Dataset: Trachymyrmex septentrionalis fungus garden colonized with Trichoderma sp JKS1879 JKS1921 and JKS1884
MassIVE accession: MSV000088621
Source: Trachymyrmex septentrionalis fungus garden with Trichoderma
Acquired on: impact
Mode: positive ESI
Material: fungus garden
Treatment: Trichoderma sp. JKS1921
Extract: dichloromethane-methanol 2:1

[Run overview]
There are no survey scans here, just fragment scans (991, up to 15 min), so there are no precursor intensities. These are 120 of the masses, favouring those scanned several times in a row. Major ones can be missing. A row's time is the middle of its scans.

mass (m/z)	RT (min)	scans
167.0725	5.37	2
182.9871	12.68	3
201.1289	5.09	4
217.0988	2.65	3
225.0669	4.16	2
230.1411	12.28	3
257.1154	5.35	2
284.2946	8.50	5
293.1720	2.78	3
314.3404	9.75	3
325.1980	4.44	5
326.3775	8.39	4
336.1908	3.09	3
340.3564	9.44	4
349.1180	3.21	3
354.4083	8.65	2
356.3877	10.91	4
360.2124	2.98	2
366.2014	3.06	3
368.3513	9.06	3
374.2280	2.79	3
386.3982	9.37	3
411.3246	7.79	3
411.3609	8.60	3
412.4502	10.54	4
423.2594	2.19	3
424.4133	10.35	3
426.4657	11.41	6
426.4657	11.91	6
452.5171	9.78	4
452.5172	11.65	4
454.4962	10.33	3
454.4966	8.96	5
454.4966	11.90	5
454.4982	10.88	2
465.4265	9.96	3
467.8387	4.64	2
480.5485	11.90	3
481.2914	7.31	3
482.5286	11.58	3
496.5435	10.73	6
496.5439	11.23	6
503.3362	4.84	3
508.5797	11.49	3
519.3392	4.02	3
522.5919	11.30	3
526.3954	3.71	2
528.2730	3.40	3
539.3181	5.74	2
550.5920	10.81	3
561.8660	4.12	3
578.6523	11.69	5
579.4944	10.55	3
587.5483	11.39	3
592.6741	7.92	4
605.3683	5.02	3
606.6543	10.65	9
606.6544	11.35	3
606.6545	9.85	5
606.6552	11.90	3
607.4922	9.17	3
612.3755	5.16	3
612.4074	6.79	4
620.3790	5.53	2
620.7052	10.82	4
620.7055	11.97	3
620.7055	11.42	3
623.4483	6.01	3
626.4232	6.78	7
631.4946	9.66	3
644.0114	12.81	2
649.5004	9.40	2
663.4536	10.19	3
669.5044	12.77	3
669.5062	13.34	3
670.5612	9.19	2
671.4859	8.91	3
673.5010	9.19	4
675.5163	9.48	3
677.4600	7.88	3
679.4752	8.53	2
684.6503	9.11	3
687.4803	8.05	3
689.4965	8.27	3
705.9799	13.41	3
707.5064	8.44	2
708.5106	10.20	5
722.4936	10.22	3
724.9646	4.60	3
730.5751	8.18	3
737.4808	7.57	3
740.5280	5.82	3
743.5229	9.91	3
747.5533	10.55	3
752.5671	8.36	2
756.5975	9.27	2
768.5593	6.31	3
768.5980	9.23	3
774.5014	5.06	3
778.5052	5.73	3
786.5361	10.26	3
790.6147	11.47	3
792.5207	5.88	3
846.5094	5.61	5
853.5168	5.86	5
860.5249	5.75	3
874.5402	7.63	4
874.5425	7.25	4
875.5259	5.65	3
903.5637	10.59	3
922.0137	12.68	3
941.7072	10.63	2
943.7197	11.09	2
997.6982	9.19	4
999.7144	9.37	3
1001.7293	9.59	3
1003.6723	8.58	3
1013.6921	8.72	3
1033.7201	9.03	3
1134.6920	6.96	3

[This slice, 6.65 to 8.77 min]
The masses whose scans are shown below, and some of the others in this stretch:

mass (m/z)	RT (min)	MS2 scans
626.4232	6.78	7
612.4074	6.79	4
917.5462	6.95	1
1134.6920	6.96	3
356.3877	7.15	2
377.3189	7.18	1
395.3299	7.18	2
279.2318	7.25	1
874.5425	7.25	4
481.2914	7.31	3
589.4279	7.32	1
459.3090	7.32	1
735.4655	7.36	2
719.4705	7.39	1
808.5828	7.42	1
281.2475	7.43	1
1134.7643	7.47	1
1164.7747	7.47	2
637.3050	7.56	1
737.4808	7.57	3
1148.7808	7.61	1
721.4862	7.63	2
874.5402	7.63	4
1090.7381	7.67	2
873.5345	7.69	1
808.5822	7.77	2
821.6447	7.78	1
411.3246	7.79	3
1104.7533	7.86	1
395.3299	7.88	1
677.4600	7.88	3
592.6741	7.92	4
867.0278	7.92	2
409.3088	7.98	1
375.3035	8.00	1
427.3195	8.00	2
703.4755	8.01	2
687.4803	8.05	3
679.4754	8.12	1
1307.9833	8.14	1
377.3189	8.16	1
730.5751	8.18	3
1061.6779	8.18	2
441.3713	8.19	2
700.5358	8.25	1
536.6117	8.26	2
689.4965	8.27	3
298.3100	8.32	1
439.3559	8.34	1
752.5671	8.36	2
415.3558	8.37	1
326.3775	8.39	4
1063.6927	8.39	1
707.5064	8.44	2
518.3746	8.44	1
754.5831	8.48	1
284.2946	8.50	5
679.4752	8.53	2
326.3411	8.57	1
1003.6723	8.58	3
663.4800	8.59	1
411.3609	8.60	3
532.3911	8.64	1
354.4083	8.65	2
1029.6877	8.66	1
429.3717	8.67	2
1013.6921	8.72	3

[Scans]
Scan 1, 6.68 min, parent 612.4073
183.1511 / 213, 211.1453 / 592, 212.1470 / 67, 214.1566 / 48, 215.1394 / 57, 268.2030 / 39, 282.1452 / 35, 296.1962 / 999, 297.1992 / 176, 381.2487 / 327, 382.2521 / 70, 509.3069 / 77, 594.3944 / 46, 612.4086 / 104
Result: The ion is C29H54N7O7+. Confidence 0.90.
Peaks:
183.1511 C10H19N2O+
211.1453 C11H19N2O2+
214.1566 C10H20N3O2+
215.1394 C10H19N2O3+
612.4086 precursor

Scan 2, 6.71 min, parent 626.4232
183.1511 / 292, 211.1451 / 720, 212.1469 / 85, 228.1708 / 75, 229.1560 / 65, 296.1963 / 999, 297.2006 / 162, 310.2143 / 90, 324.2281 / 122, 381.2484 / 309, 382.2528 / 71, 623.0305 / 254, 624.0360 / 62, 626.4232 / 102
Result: Ion formula probably C30H56N7O7+. Confidence 0.56.
Possible structures for C30H55N7O7 [M+H]+ (probability):
CC(C)CC(CO)NC(=O)C(CCC(N)=O)NC(=O)C(C)(C)NC(=O)C(C)(C)NC(=O)C(CC(C)C)NC(=O)C1CCCN1 (in silico): 10%
not listed: 90%
Peaks:
183.1511 C10H19N2O+
211.1451 C11H19N2O2+
228.1708 C11H22N3O2+
229.1560 C11H21N2O3+
310.2143 C16H28N3O3+
381.2484 C14H33N6O6+
626.4232 precursor

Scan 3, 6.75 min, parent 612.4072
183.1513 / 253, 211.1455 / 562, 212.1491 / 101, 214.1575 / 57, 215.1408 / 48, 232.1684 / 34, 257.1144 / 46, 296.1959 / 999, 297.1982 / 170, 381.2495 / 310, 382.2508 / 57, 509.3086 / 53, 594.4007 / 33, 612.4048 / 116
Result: The ion is C29H54N7O7+. Confidence 0.90.
Peaks:
183.1513 C10H19N2O+
211.1455 C11H19N2O2+
215.1408 C10H19N2O3+
509.3086 C24H41N6O6+
612.4048 precursor

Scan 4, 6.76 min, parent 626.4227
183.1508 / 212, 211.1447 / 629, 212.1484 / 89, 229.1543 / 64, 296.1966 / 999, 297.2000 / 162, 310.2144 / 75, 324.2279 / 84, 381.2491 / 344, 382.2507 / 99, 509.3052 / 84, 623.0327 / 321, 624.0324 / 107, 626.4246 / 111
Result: Ion formula probably C30H56N7O7+. Confidence 0.56.
Possible structures for C30H55N7O7 [M+H]+ (probability):
CC(C)CC(CO)NC(=O)C(CCC(N)=O)NC(=O)C(C)(C)NC(=O)C(C)(C)NC(=O)C(CC(C)C)NC(=O)C1CCCN1 (in silico): 10%
not listed: 90%
Peaks:
183.1508 C10H19N2O+
211.1447 C11H19N2O2+
310.2144 C16H28N3O3+
626.4246 precursor

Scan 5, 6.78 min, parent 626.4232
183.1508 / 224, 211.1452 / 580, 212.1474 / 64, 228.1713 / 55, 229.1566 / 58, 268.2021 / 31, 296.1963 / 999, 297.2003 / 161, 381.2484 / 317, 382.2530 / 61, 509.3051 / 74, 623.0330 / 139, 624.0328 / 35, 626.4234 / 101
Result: Ion formula probably C30H56N7O7+. Confidence 0.56.
Possible structures for C30H55N7O7 [M+H]+ (probability):
CC(C)CC(CO)NC(=O)C(CCC(N)=O)NC(=O)C(C)(C)NC(=O)C(C)(C)NC(=O)C(CC(C)C)NC(=O)C1CCCN1 (in silico): 10%
not listed: 90%
Peaks:
183.1508 C10H19N2O+
211.1452 C11H19N2O2+
228.1713 C11H22N3O2+
229.1566 C11H21N2O3+
381.2484 C14H33N6O6+
626.4234 precursor

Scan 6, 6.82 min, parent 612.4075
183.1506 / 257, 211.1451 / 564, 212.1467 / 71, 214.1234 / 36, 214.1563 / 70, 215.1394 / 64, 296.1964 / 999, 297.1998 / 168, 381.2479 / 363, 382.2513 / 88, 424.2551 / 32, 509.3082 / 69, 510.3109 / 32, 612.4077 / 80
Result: The ion is C29H54N7O7+. Confidence 0.90.
Peaks:
183.1506 C10H19N2O+
211.1451 C11H19N2O2+
214.1563 C10H20N3O2+
215.1394 C10H19N2O3+
381.2479 C14H33N6O6+
509.3082 C24H41N6O6+
612.4077 precursor

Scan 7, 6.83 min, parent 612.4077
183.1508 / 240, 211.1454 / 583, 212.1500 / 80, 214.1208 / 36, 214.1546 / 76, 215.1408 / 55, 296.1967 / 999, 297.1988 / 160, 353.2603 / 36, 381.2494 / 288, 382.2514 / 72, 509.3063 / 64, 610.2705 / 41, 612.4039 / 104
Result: The ion is C29H54N7O7+. Confidence 0.90.
Peaks:
183.1508 C10H19N2O+
211.1454 C11H19N2O2+
215.1408 C10H19N2O3+

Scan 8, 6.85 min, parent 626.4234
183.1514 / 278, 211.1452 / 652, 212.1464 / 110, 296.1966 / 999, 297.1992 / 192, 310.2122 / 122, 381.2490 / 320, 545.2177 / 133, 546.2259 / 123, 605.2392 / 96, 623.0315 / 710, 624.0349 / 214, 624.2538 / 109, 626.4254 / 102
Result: Ion formula probably C30H56N7O7+. Confidence 0.56.
Possible structures for C30H55N7O7 [M+H]+ (probability):
CC(C)CC(CO)NC(=O)C(CCC(N)=O)NC(=O)C(C)(C)NC(=O)C(C)(C)NC(=O)C(CC(C)C)NC(=O)C1CCCN1 (in silico): 10%
not listed: 90%
Peaks:
183.1514 C10H19N2O+
211.1452 C11H19N2O2+
626.4254 precursor

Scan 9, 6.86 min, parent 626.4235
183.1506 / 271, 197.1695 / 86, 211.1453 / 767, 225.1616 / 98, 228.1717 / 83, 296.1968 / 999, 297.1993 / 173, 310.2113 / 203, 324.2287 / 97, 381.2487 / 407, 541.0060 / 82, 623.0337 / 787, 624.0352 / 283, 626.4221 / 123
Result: Ion formula probably C30H56N7O7+. Confidence 0.56.
Possible structures for C30H55N7O7 [M+H]+ (probability):
CC(C)CC(CO)NC(=O)C(CCC(N)=O)NC(=O)C(C)(C)NC(=O)C(C)(C)NC(=O)C(CC(C)C)NC(=O)C1CCCN1 (in silico): 10%
not listed: 90%
Peaks:
183.1506 C10H19N2O+
211.1453 C11H19N2O2+
225.1616 C12H21N2O2+
228.1717 C11H22N3O2+
310.2113 C11H28N5O5+
324.2287 C17H30N3O3+
626.4221 precursor

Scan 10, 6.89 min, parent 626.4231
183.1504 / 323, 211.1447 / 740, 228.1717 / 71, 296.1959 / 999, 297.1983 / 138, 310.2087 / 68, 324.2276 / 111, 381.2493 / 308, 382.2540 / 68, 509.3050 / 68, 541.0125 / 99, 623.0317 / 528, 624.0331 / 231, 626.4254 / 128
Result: Ion formula probably C30H56N7O7+. Confidence 0.56.
Possible structures for C30H55N7O7 [M+H]+ (probability):
CC(C)CC(CO)NC(=O)C(CCC(N)=O)NC(=O)C(C)(C)NC(=O)C(C)(C)NC(=O)C(CC(C)C)NC(=O)C1CCCN1 (in silico): 10%
not listed: 90%
Peaks:
183.1504 C10H19N2O+
211.1447 C11H19N2O2+
228.1717 C11H22N3O2+
310.2087 C11H28N5O5+
626.4254 precursor

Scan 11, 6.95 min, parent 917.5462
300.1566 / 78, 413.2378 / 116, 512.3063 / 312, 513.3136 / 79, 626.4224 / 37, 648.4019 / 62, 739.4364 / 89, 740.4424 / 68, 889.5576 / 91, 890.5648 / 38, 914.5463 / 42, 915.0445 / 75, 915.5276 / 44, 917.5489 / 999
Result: Neutral losses: CO to 889.5576.

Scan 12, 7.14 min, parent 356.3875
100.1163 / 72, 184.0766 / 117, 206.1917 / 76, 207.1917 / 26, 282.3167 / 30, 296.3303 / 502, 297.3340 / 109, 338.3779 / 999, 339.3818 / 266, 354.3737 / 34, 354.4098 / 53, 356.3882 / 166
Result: C23H50NO+; most likely C23H49NO as [M+H]+. No structure assigned. Confidence 0.93.
Peaks:
338.3779 C23H48N+ (H2O lost)
356.3882 precursor

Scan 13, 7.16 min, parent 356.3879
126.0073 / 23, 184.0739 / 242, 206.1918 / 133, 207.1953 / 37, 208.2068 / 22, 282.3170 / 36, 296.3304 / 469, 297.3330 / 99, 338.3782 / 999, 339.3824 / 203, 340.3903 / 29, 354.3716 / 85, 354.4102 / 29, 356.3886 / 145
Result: The ion is C23H50NO+. This scan alone may not settle the call.

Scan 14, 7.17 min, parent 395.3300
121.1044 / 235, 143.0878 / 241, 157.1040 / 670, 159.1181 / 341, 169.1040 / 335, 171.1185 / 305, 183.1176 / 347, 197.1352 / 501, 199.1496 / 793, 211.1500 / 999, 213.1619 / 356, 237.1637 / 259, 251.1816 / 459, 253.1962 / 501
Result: The ion is C28H43O+. This scan alone may not settle the call.

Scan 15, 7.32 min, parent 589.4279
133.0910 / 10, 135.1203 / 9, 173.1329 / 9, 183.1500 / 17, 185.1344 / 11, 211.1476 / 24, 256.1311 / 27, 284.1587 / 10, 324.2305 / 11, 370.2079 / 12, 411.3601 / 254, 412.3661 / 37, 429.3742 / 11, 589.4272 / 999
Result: Unassigned.

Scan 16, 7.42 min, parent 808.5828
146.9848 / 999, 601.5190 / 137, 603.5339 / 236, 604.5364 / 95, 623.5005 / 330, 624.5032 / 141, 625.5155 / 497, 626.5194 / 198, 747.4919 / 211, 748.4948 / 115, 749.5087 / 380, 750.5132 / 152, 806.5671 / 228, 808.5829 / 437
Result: Ion formula probably C44H84NNaO8P+. Confidence 0.52. Likely class: Glycerophospholipids.
Peaks:
146.9848 C4H4O4P+
749.5087 C41H75NaO8P+ (C3H9N lost)
808.5829 precursor

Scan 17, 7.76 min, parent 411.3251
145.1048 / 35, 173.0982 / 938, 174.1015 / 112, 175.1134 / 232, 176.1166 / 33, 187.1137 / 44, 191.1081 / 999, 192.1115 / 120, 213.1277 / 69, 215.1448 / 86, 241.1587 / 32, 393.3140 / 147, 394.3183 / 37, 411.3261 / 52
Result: The ion is C28H43O2+. Confidence 1.00. Likely class: Steroids and steroid derivatives.
Peaks:
173.0982 C12H13O+
175.1134 C12H15O+
187.1137 C13H15O+
191.1081 C12H15O2+
213.1277 C15H17O+
215.1448 C15H19O+
411.3261 precursor

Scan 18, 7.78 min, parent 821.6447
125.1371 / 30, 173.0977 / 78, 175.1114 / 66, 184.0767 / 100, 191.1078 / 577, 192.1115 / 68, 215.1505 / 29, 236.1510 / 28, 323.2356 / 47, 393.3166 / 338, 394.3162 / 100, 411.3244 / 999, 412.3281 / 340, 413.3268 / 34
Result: Ion formula probably C56H85O4+. Another ion of the same compound would help confirm this.

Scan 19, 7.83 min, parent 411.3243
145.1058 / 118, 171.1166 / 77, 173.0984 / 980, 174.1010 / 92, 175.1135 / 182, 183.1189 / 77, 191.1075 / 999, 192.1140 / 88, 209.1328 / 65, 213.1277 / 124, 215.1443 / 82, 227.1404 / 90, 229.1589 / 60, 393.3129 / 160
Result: C28H43O2+; most likely C28H42O2 as [M+H]+. No structure assigned. Confidence 0.93. Likely class: Steroids and steroid derivatives.
Possible structures (probability):
C=C(CCC(C)C1CCC2C3=C(CCC21C)C1(C)CCC(O)CC1=CC3=O)C(C)C as [M+H]+ (in silico): 18%
Ergosterol peroxide, CC(C)C(C)C=CC(C)C1CCC2C1(C)CCC1C23C=CC2(CC(O)CCC12C)OO3 as [M+H-H2O]+: 13%
not listed: 69%
Peaks:
171.1166 C13H15+
173.0984 C12H13O+
175.1135 C12H15O+
183.1189 C14H15+
191.1075 C12H15O2+
209.1328 C16H17+
213.1277 C15H17O+
215.1443 C15H19O+
229.1589 C16H21O+

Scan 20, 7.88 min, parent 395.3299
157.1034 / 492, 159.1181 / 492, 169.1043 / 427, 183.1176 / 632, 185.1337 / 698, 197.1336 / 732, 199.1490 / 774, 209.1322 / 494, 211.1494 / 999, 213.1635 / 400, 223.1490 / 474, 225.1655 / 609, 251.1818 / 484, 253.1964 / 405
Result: The ion is C28H43O+. Confidence 1.00. Likely class: Steroids and steroid derivatives.
Peaks:
159.1181 C12H15+
183.1176 C14H15+
185.1337 C14H17+
197.1336 C15H17+
199.1490 C15H19+
209.1322 C16H17+
211.1494 C16H19+
213.1635 C16H21+
223.1490 C17H19+
225.1655 C17H21+
251.1818 C19H23+
253.1964 C19H25+

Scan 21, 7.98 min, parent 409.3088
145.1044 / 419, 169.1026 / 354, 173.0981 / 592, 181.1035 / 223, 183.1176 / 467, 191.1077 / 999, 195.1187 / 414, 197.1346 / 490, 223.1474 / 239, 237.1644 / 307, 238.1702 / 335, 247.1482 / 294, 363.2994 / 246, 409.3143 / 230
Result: The ion is C28H41O2+. Confidence 0.93.
Peaks:
169.1026 C13H13+
173.0981 C12H13O+
181.1035 C14H13+
183.1176 C14H15+
191.1077 C12H15O2+
195.1187 C15H15+
197.1346 C15H17+
237.1644 C18H21+
409.3143 precursor

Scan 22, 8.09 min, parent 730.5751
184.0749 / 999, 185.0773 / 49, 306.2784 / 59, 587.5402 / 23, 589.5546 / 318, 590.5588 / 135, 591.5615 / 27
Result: The ion is C41H81NO7P+. Confidence 0.99. Likely class: Glycerophospholipids.
Peaks:
184.0749 C5H15NO4P+
306.2784 C20H36NO+
589.5546 C39H73O3+

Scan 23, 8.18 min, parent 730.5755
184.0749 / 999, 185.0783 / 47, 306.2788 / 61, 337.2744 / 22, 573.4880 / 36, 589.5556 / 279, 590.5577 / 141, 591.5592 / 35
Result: The ion is C41H81NO7P+. Confidence 0.99. Likely class: Glycerophospholipids.
Peaks:
184.0749 C5H15NO4P+
306.2788 C20H36NO+
589.5556 C39H73O3+

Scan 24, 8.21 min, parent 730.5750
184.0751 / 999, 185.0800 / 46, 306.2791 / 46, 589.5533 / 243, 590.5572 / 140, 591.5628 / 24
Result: The ion is C41H81NO7P+. Confidence 0.99. Likely class: Glycerophospholipids.
Peaks:
184.0751 C5H15NO4P+
306.2791 C20H36NO+
590.5572 C38H72NO3+

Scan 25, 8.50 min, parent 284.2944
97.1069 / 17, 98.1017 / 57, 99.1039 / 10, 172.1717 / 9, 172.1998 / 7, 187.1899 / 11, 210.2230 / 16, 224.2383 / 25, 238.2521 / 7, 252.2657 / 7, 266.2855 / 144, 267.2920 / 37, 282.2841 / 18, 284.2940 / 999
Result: C18H38NO+; most likely C18H37NO as [M+H]+. No structure assigned. Confidence 0.94.
Possible structures for C18H37NO [M+H]+ (probability):
N-octadecylidenehydroxylamine, CCCCCCCCCCCCCCCCCC=NO: 32%
N-octadecan-2-ylidenehydroxylamine, CCCCCCCCCCCCCCCCC(C)=NO: 13%
not listed: 55%
Peaks:
172.1717 C10H22NO+
210.2230 C14H28N+ (C4H10O lost)
224.2383 C15H30N+ (C3H8O lost)
266.2855 C18H36N+ (H2O lost)
284.2940 precursor

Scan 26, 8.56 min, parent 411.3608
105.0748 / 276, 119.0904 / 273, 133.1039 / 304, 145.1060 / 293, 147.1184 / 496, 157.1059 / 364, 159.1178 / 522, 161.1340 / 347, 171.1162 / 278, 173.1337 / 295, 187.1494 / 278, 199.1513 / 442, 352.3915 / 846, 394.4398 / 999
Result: The ion is C29H47O+. This scan alone may not settle the call. Much of the strong signal is not assigned to this ion.

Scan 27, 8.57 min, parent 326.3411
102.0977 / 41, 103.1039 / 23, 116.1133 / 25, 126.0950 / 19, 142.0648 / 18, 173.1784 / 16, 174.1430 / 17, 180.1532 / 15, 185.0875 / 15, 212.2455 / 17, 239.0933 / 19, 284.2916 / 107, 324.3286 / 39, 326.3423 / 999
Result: The ion is C21H44NO+. This scan alone may not settle the call.

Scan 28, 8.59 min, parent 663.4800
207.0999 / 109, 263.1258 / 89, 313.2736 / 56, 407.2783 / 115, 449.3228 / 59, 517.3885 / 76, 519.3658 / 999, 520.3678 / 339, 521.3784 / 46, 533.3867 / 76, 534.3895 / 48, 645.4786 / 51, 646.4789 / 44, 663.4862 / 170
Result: C37H68NaO8+; most likely C37H68O8 as [M+Na]+. No structure assigned. Confidence 0.78.
Possible structures for C37H68O8 [M+Na]+ (probability):
CCCCC(CC)C(=O)OCC(COC(=O)C(CC)CCCC)(COC(=O)C(CC)CCCC)COC(=O)C(CC)CCCC: 8%
[3-octanoyloxy-2,2-bis(octanoyloxymethyl)propyl] octanoate, CCCCCCCC(=O)OCC(COC(=O)CCCCCCC)(COC(=O)CCCCCCC)COC(=O)CCCCCCC: 5%
not listed: 87%
Peaks:
207.0999 C10H16NaO3+
263.1258 C13H20NaO4+
313.2736 C19H37O3+
449.3228 C25H46NaO5+
517.3885 C30H54NaO5+
519.3658 C29H52NaO6+
533.3867 C30H54NaO6+
645.4786 C37H66NaO7+ (H2O lost)
663.4862 precursor

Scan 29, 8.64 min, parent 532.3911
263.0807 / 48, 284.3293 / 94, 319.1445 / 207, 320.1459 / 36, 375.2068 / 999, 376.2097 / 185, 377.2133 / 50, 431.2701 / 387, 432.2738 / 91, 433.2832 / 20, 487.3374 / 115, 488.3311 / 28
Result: Ion formula probably C32H55NO3P+. This scan alone may not settle the call.

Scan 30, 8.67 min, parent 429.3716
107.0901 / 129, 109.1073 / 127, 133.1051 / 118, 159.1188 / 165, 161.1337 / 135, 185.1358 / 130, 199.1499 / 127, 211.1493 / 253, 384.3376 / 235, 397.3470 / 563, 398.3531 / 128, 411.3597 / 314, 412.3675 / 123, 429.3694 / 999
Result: Neutral losses: CH4O to 397.3470. By mass alone: 161.1337 C12H17+, 159.1188 C12H15+.

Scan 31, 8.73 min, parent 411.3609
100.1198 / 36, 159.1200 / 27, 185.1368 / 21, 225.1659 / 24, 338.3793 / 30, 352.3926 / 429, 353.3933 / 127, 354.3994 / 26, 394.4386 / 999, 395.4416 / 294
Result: Ion formula probably C29H47O+. This scan alone may not settle the call. Much of the strong signal is not assigned to this ion.

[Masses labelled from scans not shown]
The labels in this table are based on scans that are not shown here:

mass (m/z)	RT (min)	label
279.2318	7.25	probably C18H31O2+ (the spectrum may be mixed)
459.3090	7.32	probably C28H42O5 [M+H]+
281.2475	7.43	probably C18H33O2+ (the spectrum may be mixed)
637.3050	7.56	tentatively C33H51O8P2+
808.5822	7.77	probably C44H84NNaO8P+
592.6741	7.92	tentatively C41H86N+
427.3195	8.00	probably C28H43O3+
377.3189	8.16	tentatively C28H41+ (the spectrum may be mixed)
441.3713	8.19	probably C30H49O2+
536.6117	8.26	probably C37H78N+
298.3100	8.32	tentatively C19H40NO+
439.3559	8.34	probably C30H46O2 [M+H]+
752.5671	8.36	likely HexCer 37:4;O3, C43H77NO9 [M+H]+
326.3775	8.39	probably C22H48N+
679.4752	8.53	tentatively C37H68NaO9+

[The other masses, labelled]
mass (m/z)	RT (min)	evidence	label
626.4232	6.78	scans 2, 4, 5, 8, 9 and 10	tentatively C30H56N7O7+
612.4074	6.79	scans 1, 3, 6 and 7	C29H54N7O7+
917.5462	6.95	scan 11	unknown
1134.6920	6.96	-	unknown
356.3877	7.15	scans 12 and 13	probably C23H49NO [M+H]+
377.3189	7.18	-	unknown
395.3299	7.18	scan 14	probably C28H43O+
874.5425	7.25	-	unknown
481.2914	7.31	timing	probably [M+Na]+ of the molecule that gives 459.3090 (C28H42O5)
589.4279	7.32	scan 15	unknown
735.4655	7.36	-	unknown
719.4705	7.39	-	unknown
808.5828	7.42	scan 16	tentatively C44H84NNaO8P+
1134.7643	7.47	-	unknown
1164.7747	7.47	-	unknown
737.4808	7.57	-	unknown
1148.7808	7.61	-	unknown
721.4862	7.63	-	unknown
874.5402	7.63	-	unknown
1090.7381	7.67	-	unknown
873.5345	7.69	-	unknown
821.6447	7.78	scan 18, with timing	probably [2M+H]+ of the molecule that gives 411.3246 (C28H42O2)
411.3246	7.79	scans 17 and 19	probably C28H42O2 [M+H]+
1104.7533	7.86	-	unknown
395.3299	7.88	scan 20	C28H43O+
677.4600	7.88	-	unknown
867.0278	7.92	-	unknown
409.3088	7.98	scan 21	C28H41O2+
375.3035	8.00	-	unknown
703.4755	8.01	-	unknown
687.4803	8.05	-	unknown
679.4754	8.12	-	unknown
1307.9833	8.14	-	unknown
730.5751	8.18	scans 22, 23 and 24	C41H81NO7P+
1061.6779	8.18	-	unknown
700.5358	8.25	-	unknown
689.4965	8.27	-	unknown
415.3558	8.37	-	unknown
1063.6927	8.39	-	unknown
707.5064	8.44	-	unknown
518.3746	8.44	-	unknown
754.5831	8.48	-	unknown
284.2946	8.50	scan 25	probably C18H37NO [M+H]+
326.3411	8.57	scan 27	probably C21H44NO+
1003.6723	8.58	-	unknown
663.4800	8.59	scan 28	probably C37H68O8 [M+Na]+
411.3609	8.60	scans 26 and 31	probably C29H47O+ (the spectrum may be mixed)
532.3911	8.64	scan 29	tentatively C32H55NO3P+
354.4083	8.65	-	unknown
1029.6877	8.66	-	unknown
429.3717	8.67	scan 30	unknown
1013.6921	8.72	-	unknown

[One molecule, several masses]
- At 7.32 min, 2 masses probably come from one molecule, C28H42O5: 459.3090 [M+H]+ and 481.2914 [M+Na]+.
- At 7.79 min, 2 masses probably come from one molecule, C28H42O2: 411.3246 [M+H]+ and 821.6447 [2M+H]+.